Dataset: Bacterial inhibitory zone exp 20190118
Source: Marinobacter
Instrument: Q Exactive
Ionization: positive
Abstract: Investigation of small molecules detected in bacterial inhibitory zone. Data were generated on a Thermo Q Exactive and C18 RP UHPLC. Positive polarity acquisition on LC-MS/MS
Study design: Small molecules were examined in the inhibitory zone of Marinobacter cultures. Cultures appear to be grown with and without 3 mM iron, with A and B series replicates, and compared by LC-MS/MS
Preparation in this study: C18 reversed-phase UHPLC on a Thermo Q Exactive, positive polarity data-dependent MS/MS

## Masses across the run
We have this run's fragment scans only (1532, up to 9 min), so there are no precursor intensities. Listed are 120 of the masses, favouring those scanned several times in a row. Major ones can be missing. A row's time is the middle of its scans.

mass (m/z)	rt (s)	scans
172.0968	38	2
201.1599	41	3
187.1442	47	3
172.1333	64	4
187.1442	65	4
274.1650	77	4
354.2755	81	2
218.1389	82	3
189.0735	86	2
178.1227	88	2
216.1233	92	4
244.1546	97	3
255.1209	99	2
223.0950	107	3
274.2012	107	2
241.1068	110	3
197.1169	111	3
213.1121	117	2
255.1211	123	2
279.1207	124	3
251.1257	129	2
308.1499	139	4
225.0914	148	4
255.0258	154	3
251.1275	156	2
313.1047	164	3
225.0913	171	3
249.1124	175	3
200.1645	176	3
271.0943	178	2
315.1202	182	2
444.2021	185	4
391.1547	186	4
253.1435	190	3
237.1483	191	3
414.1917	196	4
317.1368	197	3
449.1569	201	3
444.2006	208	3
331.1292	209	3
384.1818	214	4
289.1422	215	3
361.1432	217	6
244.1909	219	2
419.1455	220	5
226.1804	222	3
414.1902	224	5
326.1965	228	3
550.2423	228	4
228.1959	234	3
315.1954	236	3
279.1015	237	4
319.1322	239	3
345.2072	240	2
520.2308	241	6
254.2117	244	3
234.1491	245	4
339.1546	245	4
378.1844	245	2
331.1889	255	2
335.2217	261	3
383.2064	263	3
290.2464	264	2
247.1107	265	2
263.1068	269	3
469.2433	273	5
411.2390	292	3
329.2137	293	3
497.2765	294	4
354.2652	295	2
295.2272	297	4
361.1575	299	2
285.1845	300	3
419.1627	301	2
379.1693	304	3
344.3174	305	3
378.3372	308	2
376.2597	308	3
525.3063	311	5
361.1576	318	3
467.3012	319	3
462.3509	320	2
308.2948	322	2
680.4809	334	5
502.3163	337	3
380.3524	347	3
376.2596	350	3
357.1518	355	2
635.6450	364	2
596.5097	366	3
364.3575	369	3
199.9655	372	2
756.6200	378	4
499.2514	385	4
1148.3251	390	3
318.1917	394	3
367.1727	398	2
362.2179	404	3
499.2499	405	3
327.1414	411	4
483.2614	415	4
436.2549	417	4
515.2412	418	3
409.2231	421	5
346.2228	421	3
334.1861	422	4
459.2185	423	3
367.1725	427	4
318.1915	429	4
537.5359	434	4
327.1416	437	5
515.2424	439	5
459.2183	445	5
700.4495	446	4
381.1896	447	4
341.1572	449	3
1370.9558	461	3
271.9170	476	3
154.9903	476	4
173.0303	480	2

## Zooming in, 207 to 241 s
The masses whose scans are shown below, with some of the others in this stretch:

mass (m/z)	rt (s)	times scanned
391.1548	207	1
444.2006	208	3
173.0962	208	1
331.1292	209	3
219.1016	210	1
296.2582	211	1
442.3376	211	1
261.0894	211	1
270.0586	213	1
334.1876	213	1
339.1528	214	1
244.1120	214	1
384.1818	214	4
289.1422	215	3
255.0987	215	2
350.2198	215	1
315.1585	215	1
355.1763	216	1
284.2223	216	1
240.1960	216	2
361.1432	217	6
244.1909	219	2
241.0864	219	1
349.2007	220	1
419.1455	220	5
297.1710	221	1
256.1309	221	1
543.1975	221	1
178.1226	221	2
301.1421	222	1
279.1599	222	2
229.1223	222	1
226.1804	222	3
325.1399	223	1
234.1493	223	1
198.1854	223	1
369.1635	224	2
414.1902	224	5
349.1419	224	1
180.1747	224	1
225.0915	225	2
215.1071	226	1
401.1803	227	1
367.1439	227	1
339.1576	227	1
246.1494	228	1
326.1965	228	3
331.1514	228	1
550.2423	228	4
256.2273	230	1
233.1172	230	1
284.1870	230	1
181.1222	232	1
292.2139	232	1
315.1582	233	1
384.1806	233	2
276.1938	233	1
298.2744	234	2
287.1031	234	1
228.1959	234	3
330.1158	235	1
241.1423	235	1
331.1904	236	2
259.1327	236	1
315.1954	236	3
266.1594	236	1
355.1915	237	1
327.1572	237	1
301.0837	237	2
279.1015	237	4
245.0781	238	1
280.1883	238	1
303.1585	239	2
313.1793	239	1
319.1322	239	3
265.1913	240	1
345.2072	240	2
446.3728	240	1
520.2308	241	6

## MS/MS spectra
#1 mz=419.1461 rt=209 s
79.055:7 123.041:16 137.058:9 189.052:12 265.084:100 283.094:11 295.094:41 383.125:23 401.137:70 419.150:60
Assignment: Formula candidates: C23H24NaO6+, score 0.46; C20H23N2O8+, score 0.41. Mass differences fit H2O to 401.137, 2 H2O to 383.125. Low-mass fragments fit 79.055 C6H7+.

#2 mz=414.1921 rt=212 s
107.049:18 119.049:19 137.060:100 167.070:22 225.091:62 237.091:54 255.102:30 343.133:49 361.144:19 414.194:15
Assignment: Tentatively OCc1cc(CO)c(O)c(Cc2cc(Cc3cccc(CO)c3O)ccc2O)c1 or a related isomer (C23H24O6, [M+NH4]+). Estimated probability 0.51.
Assigned peaks:
m/z 107.049 C7H7O+
m/z 119.049 C8H7O+
m/z 137.060 C8H9O2+
m/z 167.070 C9H11O3+
m/z 225.091 C15H13O2+
m/z 237.091 C16H13O2+
m/z 255.102 C16H15O3+
m/z 343.133 C23H19O3+
m/z 361.144 C23H21O4+
m/z 414.194 C23H28NO6+ precursor

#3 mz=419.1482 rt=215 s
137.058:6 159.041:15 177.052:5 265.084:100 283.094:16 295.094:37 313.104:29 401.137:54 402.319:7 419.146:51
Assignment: Elutes with scan 2, and together they fit one molecule, C23H24O6, as [M+NH4]+ there and [M+Na]+ here. Going by this scan only: Formula candidates: C23H24NaO6+, score 0.38. Mass differences fit H2O to 401.137.

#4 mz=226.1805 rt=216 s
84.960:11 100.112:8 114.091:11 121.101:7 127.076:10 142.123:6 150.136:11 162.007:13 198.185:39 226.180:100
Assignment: Likely formula C13H23NO2 ([M+H]+, ion C13H24NO2+). Estimated probability 0.80.
Assigned peaks:
m/z 100.112 C6H14N+
m/z 114.091 C6H12NO+
m/z 121.101 C9H13+
m/z 127.076 C7H11O2+
m/z 142.123 C8H16NO+
m/z 198.185 C12H24NO+
m/z 226.180 C13H24NO2+ precursor

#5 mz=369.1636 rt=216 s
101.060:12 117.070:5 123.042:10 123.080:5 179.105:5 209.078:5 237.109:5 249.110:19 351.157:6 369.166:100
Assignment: No confident match or formula.

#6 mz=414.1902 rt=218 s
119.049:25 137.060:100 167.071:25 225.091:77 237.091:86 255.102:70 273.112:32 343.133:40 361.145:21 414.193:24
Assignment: Tentatively OCc1cc(CO)c(O)c(Cc2cc(Cc3cccc(CO)c3O)ccc2O)c1 or a related isomer (C23H24O6, [M+NH4]+). Estimated probability 0.51.
Assigned peaks:
m/z 119.049 C8H7O+
m/z 137.060 C8H9O2+
m/z 167.071 C9H11O3+
m/z 225.091 C15H13O2+
m/z 237.091 C16H13O2+
m/z 255.102 C16H15O3+
m/z 273.112 C16H17O4+
m/z 343.133 C23H19O3+
m/z 361.145 C23H21O4+
m/z 414.193 C23H28NO6+ precursor

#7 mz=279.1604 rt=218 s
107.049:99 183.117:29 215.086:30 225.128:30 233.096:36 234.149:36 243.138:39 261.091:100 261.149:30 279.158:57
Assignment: Mass differences fit H2O to 261.149, 2 H2O to 243.138, 3 H2O to 225.128.

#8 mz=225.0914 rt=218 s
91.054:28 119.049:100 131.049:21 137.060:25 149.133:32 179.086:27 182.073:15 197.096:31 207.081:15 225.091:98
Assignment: Likely formula C15H12O2 ([M+H]+, ion C15H13O2+). Estimated probability 0.76.
Assigned peaks:
m/z 91.054 C7H7+
m/z 119.049 C8H7O+
m/z 131.049 C9H7O+
m/z 137.060 C8H9O2+
m/z 179.086 C14H11+
m/z 197.096 C14H13O+
m/z 207.081 C15H11O+
m/z 225.091 C15H13O2+ precursor

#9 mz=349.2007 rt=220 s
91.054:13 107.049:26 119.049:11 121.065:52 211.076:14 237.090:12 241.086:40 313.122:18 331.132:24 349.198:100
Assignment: Likely formula C20H28O5 ([M+H]+, ion C20H29O5+). Estimated probability 0.72.
Assigned peaks:
m/z 91.054 C7H7+
m/z 107.049 C7H7O+
m/z 119.049 C8H7O+
m/z 121.065 C8H9O+
m/z 349.198 C20H29O5+ precursor

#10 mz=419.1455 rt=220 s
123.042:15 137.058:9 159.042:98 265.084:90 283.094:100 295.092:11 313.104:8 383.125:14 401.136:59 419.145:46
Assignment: Comes out with scan 2, and the two masses fit one molecule, C23H24O6, as [M+NH4]+ there and [M+Na]+ here. Without that clue: Formula candidates: C23H24NaO6+, score 0.64. If C23H24NaO6+: peaks explained: 401.136 C23H22NaO5+, 313.104 C16H18NaO5+, 295.092 C16H16NaO4+, 159.042 C8H8NaO2+, 137.058 C6H10NaO2+, 123.042 C5H8NaO2+. Mass differences fit H2O to 401.136, 2 H2O to 383.125.

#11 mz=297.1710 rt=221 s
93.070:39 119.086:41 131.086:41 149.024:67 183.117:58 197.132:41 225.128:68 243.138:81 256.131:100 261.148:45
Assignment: Composition C16H25O5+; not identified further. Estimated probability 1.00.
Assigned peaks:
m/z 93.070 C7H9+
m/z 119.086 C9H11+
m/z 131.086 C10H11+
m/z 149.024 C8H5O3+
m/z 183.117 C14H15+
m/z 197.132 C15H17+
m/z 225.128 C16H17O+
m/z 243.138 C16H19O2+
m/z 261.148 C16H21O3+

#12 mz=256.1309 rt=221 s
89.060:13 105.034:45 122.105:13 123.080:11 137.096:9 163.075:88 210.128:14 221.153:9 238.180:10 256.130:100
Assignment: Ion formula probably C11H18N3O4+. The call may need more than this one scan. Estimated probability 0.60.
Possible structures for C11H17N3O4 [M+H]+ (probability):
CC(C)C(NC(Cc1cnc[nH]1)C(=O)O)C(=O)O, p=0.35
not listed, p=0.65
Assigned peaks:
m/z 89.060 C4H9O2+
m/z 105.034 C7H5O+
m/z 123.080 C8H11O+
m/z 137.096 C9H13O+
m/z 163.075 C10H11O2+
m/z 256.130 C11H18N3O4+ precursor

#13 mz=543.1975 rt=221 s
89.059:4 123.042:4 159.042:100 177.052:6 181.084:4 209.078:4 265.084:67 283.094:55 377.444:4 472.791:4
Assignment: Formula candidates: C30H32NaO8+, score 0.27.

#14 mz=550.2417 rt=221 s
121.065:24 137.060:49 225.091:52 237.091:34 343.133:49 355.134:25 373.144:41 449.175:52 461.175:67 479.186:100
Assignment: Tentatively OCc1cc(Cc2cc(Cc3cc(CO)c(O)c(Cc4cccc(CO)c4O)c3)cc(CO)c2O)ccc1O or a related isomer (C31H32O8, [M+NH4]+). Estimated probability 0.51.
Assigned peaks:
m/z 121.065 C8H9O+
m/z 137.060 C8H9O2+
m/z 225.091 C15H13O2+
m/z 237.091 C16H13O2+
m/z 343.133 C23H19O3+
m/z 355.134 C24H19O3+
m/z 373.144 C24H21O4+
m/z 449.175 C30H25O4+
m/z 461.175 C31H25O4+
m/z 479.186 C31H27O5+

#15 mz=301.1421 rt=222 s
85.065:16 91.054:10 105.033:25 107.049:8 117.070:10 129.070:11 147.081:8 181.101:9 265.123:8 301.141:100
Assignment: Ion formula probably C16H22NaO4+. This scan alone may not settle the call. Estimated probability 0.57.
Assigned peaks:
m/z 85.065 C5H9O+
m/z 91.054 C7H7+
m/z 105.033 C7H5O+
m/z 107.049 C7H7O+
m/z 117.070 C9H9+
m/z 129.070 C10H9+
m/z 147.081 C10H11O+
m/z 181.101 C14H13+
m/z 301.141 C16H22NaO4+ precursor

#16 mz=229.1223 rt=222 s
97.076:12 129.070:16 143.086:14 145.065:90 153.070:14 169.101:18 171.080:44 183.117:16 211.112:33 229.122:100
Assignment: Composition C15H17O2+; not identified further. Estimated probability 1.00.
Assigned peaks:
m/z 129.070 C10H9+
m/z 143.086 C11H11+
m/z 145.065 C10H9O+
m/z 153.070 C12H9+
m/z 169.101 C13H13+
m/z 171.080 C12H11O+
m/z 183.117 C14H15+
m/z 211.112 C15H15O+
m/z 229.122 C15H17O2+ precursor

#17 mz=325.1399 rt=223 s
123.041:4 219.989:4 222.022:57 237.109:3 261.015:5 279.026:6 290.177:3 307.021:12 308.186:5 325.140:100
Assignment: Ion formula probably C20H21O4+. The call may need more than this one scan.

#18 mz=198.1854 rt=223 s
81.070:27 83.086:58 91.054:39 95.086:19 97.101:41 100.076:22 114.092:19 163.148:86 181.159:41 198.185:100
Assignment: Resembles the [M+H-H2O]+ spectrum of 3-hydroxylauric acid (CCCCCCCCCC(O)CC(=O)O, m/z 199.1693); the precursor differs by +HN -O. That gives C12H24NO+. Most simply O replaced by NH (such as acid to amide), position undetermined. The link is tentative.
Assigned peaks:
m/z 81.070 C6H9+
m/z 83.086 C6H11+
m/z 95.086 C7H11+
m/z 97.101 C7H13+
m/z 100.076 C5H10NO+
m/z 114.092 C6H12NO+
m/z 163.148 C12H19+
m/z 181.159 C12H21O+
m/z 198.185 C12H24NO+ precursor

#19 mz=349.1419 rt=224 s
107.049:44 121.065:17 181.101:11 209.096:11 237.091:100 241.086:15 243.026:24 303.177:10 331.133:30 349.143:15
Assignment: Formula candidates: C22H21O4+, score 0.75. If C22H21O4+: peaks explained: 331.133 C22H19O3+, 241.086 C15H13O3+, 237.091 C16H13O2+, 209.096 C15H13O+, 181.101 C14H13+, 121.065 C8H9O+, 107.049 C7H7O+. Mass differences fit H2O to 331.133.

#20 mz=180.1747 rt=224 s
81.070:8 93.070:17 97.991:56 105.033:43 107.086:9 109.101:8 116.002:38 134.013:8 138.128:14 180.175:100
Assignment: Ion formula probably C12H22N+. Possibly formed in the source.

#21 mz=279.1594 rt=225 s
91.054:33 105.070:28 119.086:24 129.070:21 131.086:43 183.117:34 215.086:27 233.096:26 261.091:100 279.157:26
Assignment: Ion formula probably C16H23O4+. Another ion of the same compound would help confirm this. Estimated probability 0.60.
Assigned peaks:
m/z 91.054 C7H7+
m/z 105.070 C8H9+
m/z 119.086 C9H11+
m/z 129.070 C10H9+
m/z 131.086 C10H11+
m/z 183.117 C14H15+
m/z 279.157 C16H23O4+ precursor

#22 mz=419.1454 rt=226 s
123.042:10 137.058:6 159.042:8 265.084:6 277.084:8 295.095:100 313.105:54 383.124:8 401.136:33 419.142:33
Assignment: This mass peaks at the same time as that of scan 2, and together they fit one molecule, C23H24O6, as [M+NH4]+ there and [M+Na]+ here. From this scan alone: Formula candidates: C23H24NaO6+, score 0.65. If C23H24NaO6+: assigned ions: 401.136 C23H22NaO5+, 159.042 C8H8NaO2+, 137.058 C6H10NaO2+, 123.042 C5H8NaO2+. Mass differences fit H2O to 401.136.

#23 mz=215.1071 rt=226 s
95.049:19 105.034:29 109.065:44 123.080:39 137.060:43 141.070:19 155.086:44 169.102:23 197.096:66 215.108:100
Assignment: Composition C14H15O2+; not identified further. Estimated probability 0.92.
Assigned peaks:
m/z 95.049 C6H7O+
m/z 105.034 C7H5O+
m/z 109.065 C7H9O+
m/z 123.080 C8H11O+
m/z 137.060 C8H9O2+
m/z 141.070 C11H9+
m/z 155.086 C12H11+
m/z 169.102 C13H13+
m/z 197.096 C14H13O+
m/z 215.108 C14H15O2+ precursor

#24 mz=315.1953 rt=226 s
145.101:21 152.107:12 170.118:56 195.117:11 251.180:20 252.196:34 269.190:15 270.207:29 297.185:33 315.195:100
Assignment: Composition C20H27O3+; not identified further.

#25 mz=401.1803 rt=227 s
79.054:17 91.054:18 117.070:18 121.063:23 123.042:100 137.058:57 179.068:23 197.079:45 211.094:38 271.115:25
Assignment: Likely formula C17H30O9 ([M+Na]+, ion C17H30NaO9+). This scan alone may not settle the call. Estimated probability 0.77.
Assigned peaks:
m/z 79.054 C6H7+
m/z 91.054 C7H7+
m/z 117.070 C9H9+
m/z 121.063 C6H10NaO+
m/z 123.042 C5H8NaO2+
m/z 137.058 C6H10NaO2+
m/z 179.068 C8H12NaO3+
m/z 197.079 C8H14NaO4+
m/z 211.094 C9H16NaO4+
m/z 271.115 C11H20NaO6+

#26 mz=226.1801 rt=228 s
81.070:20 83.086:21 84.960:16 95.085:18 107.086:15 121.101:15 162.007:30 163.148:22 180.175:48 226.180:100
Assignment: Composition C13H24NO2+; not identified further. Estimated probability 1.00.
Possible structures (probability):
13-amino-13-oxotridecanoic acid, NC(=O)CCCCCCCCCCCC(=O)O as [M+H-H2O]+ (in silico), p=0.07
12-cyanododecanoic acid, N#CCCCCCCCCCCCC(=O)O as [M+H]+, p=0.04
not listed, p=0.89
Assigned peaks:
m/z 81.070 C6H9+
m/z 83.086 C6H11+
m/z 95.085 C7H11+
m/z 107.086 C8H11+
m/z 121.101 C9H13+
m/z 163.148 C12H19+
m/z 180.175 C12H22N+
m/z 226.180 C13H24NO2+ precursor

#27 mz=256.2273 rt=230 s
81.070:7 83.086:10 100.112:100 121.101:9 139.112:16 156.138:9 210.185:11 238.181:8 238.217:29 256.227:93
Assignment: Composition C15H30NO2+; not identified further. Estimated probability 0.99.
Assigned peaks:
m/z 81.070 C6H9+
m/z 83.086 C6H11+
m/z 100.112 C6H14N+
m/z 121.101 C9H13+
m/z 139.112 C9H15O+
m/z 156.138 C9H18NO+
m/z 210.185 C13H24NO+
m/z 238.217 C15H28NO+
m/z 256.227 C15H30NO2+ precursor

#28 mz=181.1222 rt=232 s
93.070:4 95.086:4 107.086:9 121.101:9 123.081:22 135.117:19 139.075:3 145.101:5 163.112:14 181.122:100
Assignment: Composition C11H17O2+; not identified further. Estimated probability 1.00.
Assigned peaks:
m/z 93.070 C7H9+
m/z 95.086 C7H11+
m/z 107.086 C8H11+
m/z 121.101 C9H13+
m/z 123.081 C8H11O+
m/z 135.117 C10H15+
m/z 139.075 C8H11O2+
m/z 145.101 C11H13+
m/z 163.112 C11H15O+
m/z 181.122 C11H17O2+ precursor

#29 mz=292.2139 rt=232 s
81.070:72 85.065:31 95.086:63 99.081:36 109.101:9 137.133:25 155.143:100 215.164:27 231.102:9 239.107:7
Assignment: Likely formula C14H26O5 ([M+NH4]+, ion C14H30NO5+). Estimated probability 0.90.
Assigned peaks:
m/z 81.070 C6H9+
m/z 85.065 C5H9O+
m/z 95.086 C7H11+
m/z 99.081 C6H11O+
m/z 109.101 C8H13+
m/z 137.133 C10H17+
m/z 155.143 C10H19O+
m/z 215.164 C12H23O3+

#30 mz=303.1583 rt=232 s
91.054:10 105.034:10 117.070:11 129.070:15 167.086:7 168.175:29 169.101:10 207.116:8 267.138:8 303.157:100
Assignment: Mass differences fit 2 H2O to 267.138. Low-mass fragments fit 168.175 C11H22N+.

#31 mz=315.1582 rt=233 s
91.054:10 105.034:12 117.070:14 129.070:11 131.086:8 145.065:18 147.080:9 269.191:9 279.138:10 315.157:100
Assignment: Composition C19H23O4+; not identified further. Estimated probability 0.97.
Assigned peaks:
m/z 91.054 C7H7+
m/z 105.034 C7H5O+
m/z 117.070 C9H9+
m/z 129.070 C10H9+
m/z 131.086 C10H11+
m/z 145.065 C10H9O+
m/z 147.080 C10H11O+
m/z 279.138 C19H19O2+
m/z 315.157 C19H23O4+ precursor

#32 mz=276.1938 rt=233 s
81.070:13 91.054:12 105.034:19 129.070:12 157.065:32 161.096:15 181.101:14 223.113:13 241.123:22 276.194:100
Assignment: Composition C15H27NNaO2+; not identified further. Another ion of the same compound would help confirm this.

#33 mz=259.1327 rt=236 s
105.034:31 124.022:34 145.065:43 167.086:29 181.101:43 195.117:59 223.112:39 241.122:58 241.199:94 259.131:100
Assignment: Composition C16H19O3+; not identified further. Estimated probability 0.95.
Assigned peaks:
m/z 105.034 C7H5O+
m/z 145.065 C10H9O+
m/z 167.086 C13H11+
m/z 181.101 C14H13+
m/z 195.117 C15H15+
m/z 223.112 C16H15O+
m/z 241.122 C16H17O2+
m/z 259.131 C16H19O3+ precursor

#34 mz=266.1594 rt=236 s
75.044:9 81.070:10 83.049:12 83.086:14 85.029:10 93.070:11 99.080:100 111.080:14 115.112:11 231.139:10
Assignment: Formula candidates: C11H24NO6+, score 0.39. Low-mass fragments fit 93.070 C7H9+, 83.086 C6H11+, 81.070 C6H9+, 75.044 C3H7O2+.

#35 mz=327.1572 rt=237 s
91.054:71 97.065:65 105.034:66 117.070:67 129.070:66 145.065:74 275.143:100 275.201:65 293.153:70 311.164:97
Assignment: Ion formula probably C20H23O4+. Estimated probability 0.57.
Assigned peaks:
m/z 91.054 C7H7+
m/z 97.065 C6H9O+
m/z 105.034 C7H5O+
m/z 117.070 C9H9+
m/z 129.070 C10H9+
m/z 145.065 C10H9O+

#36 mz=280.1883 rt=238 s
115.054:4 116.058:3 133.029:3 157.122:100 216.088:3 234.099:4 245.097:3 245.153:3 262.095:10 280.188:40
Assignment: Formula candidates: C16H26NO3+, score 0.54.

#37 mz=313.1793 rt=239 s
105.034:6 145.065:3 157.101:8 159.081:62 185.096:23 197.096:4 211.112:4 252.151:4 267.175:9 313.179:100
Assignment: Composition C20H25O3+; not identified further. Estimated probability 1.00.
Assigned peaks:
m/z 105.034 C7H5O+
m/z 145.065 C10H9O+
m/z 157.101 C12H13+
m/z 159.081 C11H11O+
m/z 185.096 C13H13O+
m/z 197.096 C14H13O+
m/z 211.112 C15H15O+
m/z 267.175 C19H23O+
m/z 313.179 C20H25O3+ precursor

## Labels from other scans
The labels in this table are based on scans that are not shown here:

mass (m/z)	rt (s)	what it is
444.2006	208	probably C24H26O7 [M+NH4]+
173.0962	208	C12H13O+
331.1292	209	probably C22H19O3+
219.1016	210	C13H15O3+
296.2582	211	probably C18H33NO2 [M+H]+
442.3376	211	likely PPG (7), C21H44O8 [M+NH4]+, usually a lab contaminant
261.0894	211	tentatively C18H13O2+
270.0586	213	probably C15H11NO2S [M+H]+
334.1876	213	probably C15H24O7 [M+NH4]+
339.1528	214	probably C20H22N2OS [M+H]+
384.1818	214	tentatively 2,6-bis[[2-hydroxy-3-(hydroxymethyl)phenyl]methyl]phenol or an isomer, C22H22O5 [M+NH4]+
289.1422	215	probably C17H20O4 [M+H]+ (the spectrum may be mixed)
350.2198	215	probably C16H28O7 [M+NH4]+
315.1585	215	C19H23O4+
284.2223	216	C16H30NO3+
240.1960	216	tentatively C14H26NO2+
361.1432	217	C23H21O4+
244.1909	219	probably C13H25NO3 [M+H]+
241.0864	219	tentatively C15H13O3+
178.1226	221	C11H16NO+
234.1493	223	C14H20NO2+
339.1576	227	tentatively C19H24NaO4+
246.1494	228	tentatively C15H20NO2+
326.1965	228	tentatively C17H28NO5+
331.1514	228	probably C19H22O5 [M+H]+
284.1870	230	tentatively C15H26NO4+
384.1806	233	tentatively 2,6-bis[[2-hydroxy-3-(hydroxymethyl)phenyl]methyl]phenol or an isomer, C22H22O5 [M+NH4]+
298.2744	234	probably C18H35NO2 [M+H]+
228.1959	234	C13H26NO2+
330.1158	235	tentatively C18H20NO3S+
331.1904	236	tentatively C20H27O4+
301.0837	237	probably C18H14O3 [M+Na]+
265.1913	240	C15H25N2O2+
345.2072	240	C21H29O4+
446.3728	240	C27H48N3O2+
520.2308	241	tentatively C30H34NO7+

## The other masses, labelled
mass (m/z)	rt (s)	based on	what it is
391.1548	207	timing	probably [M+H-2H2O]+ of the molecule that gives 444.2006 (C24H26O7)
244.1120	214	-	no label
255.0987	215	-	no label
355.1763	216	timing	probably [M+Na]+ of the molecule that gives 350.2198 (C16H28O7)
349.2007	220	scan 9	probably C20H28O5 [M+H]+
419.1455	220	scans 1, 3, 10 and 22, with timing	probably [M+Na]+ of the molecule that gives 414.1902 (C23H24O6)
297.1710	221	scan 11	C16H25O5+
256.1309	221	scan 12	tentatively C11H18N3O4+
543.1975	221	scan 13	no label
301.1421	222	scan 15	tentatively C16H22NaO4+
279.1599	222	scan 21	tentatively C16H23O4+
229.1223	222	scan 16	C15H17O2+
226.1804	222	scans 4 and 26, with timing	probably [M+H-H2O]+ of the molecule that gives 244.1909 (C13H25NO3)
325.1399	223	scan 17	tentatively C20H21O4+
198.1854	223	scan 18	C12H24NO+
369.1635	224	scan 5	no label
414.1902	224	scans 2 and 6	tentatively OCc1cc(CO)c(O)c(Cc2cc(Cc3cccc(CO)c3O)ccc2O)c1 or an isomer, C23H24O6 [M+NH4]+
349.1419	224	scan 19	no label
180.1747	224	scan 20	tentatively C12H22N+
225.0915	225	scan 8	probably C15H12O2 [M+H]+
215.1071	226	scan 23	C14H15O2+
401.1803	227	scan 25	probably C17H30O9 [M+Na]+
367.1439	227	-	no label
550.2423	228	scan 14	tentatively OCc1cc(Cc2cc(Cc3cc(CO)c(O)c(Cc4cccc(CO)c4O)c3)cc(CO)c2O)ccc1O or an isomer, C31H32O8 [M+NH4]+
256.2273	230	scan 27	C15H30NO2+
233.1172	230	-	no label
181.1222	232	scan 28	C11H17O2+
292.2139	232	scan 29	probably C14H26O5 [M+NH4]+
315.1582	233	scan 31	C19H23O4+
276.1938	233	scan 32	probably C15H27NNaO2+
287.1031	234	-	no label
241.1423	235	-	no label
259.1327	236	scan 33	C16H19O3+
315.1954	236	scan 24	probably C20H27O3+
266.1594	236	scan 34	no label
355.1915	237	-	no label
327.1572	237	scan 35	tentatively C20H23O4+
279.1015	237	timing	probably [M+H]+ of the molecule that gives 301.0837 (C18H14O3)
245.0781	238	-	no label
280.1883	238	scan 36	no label
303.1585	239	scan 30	no label
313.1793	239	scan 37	C20H25O3+
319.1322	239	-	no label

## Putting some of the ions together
- At 208 s, 2 masses probably come from one molecule, C24H26O7: 444.2006 [M+NH4]+ and 391.1548 [M+H-2H2O]+.
- At 215 s, 2 masses probably come from one molecule, C16H28O7: 350.2198 [M+NH4]+ and 355.1763 [M+Na]+.
- At 219 s, 2 masses probably come from one molecule, C13H25NO3: 244.1909 [M+H]+ and 226.1804 [M+H-H2O]+.
- At 224 s, 2 masses probably come from one molecule, tentatively OCc1cc(CO)c(O)c(Cc2cc(Cc3cccc(CO)c3O)ccc2O)c1 or an isomer (C23H24O6): 414.1902 [M+NH4]+ and 419.1455 [M+Na]+.
- At 237 s, 2 masses probably come from one molecule, C18H14O3: 301.0837 [M+Na]+ and 279.1015 [M+H]+.